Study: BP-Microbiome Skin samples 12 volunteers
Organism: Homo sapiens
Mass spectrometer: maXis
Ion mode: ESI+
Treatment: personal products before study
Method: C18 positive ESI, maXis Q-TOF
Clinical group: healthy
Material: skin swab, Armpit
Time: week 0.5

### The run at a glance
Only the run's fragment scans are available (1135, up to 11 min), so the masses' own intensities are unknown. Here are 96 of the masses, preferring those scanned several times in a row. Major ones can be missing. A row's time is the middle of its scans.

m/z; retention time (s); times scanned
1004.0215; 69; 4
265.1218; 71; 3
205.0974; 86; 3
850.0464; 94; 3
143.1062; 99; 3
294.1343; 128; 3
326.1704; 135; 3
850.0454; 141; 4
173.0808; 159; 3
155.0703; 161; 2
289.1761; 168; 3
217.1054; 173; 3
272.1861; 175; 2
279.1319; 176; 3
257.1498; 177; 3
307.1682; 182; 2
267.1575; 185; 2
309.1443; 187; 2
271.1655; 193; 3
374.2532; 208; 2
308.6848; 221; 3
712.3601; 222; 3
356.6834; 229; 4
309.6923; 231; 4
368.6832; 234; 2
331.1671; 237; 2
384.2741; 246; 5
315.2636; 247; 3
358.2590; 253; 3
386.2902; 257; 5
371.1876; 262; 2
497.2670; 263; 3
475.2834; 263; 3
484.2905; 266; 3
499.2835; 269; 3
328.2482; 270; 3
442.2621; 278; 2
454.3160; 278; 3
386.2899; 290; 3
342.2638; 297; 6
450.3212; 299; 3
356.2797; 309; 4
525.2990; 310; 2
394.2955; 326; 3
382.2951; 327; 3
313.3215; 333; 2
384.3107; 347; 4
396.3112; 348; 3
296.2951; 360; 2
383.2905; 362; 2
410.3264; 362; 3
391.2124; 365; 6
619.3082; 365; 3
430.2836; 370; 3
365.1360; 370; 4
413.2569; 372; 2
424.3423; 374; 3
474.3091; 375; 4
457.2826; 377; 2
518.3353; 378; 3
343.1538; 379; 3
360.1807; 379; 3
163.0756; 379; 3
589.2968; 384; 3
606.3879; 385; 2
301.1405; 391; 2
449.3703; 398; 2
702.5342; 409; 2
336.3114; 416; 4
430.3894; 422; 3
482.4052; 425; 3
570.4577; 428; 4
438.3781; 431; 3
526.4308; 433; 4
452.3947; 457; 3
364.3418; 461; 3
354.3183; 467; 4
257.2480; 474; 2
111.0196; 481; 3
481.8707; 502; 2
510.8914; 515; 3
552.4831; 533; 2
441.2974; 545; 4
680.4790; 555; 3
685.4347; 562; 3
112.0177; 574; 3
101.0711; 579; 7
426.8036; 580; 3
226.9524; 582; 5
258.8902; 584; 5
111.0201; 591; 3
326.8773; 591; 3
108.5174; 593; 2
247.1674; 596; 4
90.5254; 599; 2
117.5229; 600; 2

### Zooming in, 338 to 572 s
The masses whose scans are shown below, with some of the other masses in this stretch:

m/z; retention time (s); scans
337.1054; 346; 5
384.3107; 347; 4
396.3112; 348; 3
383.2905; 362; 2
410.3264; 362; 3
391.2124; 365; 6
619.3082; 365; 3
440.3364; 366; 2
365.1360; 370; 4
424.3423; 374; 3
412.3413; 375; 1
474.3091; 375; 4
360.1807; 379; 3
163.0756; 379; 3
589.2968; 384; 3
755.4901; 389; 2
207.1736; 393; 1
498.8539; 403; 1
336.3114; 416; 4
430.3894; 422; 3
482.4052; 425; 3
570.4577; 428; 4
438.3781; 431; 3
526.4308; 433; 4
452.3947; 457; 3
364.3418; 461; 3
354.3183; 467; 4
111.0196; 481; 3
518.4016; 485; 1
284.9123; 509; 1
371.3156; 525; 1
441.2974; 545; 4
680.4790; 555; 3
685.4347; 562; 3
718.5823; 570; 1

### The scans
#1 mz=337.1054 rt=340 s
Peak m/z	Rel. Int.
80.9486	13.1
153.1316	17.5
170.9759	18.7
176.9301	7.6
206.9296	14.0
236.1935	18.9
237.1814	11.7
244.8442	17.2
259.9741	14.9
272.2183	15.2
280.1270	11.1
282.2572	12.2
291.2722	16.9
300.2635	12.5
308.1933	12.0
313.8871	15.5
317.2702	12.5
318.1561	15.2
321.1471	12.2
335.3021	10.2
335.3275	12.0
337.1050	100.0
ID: Best ion formula, uncertain: C18H18NaO5+. Another ion of the same compound would help confirm this. Some main peaks are unassigned, so the spectrum may be mixed.

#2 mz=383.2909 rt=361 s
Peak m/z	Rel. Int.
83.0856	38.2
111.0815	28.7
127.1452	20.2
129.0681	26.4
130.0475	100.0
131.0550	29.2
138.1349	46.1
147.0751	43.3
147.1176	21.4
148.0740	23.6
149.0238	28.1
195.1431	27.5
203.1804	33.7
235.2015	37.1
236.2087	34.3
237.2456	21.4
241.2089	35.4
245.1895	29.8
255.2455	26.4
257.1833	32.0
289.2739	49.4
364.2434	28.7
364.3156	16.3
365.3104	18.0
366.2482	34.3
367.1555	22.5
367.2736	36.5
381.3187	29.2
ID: Composition C21H39N2O4+; not identified further. A better scan would help confirm this.

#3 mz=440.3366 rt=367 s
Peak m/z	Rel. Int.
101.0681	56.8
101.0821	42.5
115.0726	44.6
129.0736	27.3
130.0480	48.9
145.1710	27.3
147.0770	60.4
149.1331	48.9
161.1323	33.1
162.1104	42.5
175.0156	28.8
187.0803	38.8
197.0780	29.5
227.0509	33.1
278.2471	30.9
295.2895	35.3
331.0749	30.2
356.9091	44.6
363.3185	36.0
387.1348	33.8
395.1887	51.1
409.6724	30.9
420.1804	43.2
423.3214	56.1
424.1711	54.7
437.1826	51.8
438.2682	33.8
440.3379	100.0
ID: By mass alone: 161.1323 C12H17+, 149.1331 C11H17+, 145.1710 C8H21N2+.

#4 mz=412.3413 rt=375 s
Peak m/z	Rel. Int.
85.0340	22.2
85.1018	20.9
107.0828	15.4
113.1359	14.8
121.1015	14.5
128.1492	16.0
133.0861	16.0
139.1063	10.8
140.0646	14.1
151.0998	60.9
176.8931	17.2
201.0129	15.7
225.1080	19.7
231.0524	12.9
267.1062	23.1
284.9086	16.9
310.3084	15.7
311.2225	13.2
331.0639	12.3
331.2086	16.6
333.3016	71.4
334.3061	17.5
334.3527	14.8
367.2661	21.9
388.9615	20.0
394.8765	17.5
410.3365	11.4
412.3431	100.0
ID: By mass alone: 121.1015 C9H13+, 85.1018 C6H13+.

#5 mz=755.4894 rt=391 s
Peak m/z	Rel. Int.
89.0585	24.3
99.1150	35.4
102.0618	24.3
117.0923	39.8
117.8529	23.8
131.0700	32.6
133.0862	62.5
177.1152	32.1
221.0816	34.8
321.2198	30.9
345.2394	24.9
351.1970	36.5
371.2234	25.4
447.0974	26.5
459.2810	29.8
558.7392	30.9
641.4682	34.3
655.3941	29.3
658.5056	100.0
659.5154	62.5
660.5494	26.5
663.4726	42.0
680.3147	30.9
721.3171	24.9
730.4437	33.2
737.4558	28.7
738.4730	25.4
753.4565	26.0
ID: By mass alone: 117.0923 C6H13O2+, 89.0585 C4H9O2+.

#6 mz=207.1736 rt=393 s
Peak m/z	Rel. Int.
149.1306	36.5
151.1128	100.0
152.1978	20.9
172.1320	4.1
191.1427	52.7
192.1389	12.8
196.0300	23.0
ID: Best ion formula, uncertain: C14H23O+. (p = 0.59).
Assigned peaks:
  151.1128 C10H15O+
  191.1427 C13H19O+

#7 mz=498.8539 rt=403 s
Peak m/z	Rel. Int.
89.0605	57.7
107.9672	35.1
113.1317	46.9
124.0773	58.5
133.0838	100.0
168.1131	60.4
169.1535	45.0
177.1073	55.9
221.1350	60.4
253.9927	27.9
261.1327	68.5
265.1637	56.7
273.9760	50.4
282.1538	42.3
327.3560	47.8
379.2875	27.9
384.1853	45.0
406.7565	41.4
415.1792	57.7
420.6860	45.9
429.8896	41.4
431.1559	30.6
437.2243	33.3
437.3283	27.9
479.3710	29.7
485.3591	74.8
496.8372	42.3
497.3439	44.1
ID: By mass alone: 113.1317 C8H17+, 89.0605 C4H9O2+.

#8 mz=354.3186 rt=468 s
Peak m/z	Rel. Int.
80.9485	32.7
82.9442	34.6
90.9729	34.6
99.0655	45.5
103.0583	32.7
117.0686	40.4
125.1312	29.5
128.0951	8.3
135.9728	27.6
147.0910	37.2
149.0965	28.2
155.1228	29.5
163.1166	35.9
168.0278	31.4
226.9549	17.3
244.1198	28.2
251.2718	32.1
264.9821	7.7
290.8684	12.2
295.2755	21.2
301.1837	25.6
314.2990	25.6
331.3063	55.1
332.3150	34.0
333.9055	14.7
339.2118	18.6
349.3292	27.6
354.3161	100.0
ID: By mass alone: 125.1312 C9H17+, 99.0655 C3H7N4+.

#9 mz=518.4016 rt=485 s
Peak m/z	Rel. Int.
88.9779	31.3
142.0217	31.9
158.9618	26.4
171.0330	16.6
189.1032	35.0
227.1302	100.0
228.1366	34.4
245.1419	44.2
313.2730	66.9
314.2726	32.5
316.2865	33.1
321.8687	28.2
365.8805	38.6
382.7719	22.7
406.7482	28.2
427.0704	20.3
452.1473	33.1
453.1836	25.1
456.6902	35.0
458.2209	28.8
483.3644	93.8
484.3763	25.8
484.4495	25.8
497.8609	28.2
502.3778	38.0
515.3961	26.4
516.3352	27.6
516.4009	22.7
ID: Composition C28H56NO7+; not identified further. A better scan would help confirm this. Some main peaks are unassigned, so the spectrum may be mixed.

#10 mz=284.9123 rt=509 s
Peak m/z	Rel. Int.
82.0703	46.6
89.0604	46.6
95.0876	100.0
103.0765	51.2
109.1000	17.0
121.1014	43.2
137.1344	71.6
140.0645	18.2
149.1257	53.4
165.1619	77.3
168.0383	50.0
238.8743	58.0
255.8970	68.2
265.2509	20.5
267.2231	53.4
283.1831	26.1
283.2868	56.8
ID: No annotation.

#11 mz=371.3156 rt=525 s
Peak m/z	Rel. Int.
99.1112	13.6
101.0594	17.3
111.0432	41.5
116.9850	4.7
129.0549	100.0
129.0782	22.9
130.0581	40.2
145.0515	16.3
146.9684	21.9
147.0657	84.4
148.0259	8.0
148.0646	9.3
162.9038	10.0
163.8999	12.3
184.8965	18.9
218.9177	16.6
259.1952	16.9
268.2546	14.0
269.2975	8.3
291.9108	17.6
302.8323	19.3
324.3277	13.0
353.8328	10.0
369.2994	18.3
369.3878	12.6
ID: Composition C22H43O4+; not identified further.

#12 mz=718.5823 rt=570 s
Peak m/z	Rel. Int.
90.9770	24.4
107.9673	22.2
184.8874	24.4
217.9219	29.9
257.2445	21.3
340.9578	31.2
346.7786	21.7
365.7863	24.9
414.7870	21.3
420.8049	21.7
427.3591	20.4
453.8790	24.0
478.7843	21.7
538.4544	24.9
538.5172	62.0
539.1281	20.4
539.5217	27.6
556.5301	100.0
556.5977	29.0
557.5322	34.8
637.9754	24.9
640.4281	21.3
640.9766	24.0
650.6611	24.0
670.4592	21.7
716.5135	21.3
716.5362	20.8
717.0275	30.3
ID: Best ion formula, uncertain: C40H80NO9+. Some main peaks are unassigned, so the spectrum may be mixed.

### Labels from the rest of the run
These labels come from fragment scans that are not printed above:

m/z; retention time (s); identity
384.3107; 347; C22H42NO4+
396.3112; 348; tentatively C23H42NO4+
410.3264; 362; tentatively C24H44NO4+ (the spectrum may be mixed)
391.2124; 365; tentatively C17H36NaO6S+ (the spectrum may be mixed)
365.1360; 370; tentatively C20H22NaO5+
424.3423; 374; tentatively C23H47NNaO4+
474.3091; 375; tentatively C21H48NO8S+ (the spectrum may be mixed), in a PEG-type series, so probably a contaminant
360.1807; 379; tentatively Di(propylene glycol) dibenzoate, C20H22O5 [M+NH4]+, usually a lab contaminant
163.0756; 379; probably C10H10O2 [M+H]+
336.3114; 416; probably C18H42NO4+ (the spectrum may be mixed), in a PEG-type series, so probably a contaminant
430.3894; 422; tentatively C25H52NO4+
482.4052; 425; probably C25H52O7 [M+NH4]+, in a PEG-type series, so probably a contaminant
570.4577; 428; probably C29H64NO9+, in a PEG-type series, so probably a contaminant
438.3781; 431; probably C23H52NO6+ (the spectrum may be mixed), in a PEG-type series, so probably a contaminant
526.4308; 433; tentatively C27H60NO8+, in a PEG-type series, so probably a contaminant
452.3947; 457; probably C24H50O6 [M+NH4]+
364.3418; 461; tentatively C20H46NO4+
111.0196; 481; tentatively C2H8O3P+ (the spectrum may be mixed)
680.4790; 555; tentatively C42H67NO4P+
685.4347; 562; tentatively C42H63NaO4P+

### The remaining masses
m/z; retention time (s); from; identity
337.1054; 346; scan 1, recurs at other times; tentatively C18H18NaO5+ (the spectrum may be mixed) (perhaps background, or a peak's tail)
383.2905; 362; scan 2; probably C21H39N2O4+
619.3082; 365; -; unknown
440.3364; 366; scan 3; unknown
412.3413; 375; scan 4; unknown
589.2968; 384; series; likely an ethoxylated polymer, one of a series with steps of C2H4O
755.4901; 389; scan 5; unknown
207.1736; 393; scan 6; tentatively C14H23O+
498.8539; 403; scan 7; unknown
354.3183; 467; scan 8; unknown
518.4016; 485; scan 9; probably C28H56NO7+ (the spectrum may be mixed)
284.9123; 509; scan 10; unknown
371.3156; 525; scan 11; probably C22H43O4+
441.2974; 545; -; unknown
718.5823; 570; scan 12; tentatively C40H80NO9+ (the spectrum may be mixed)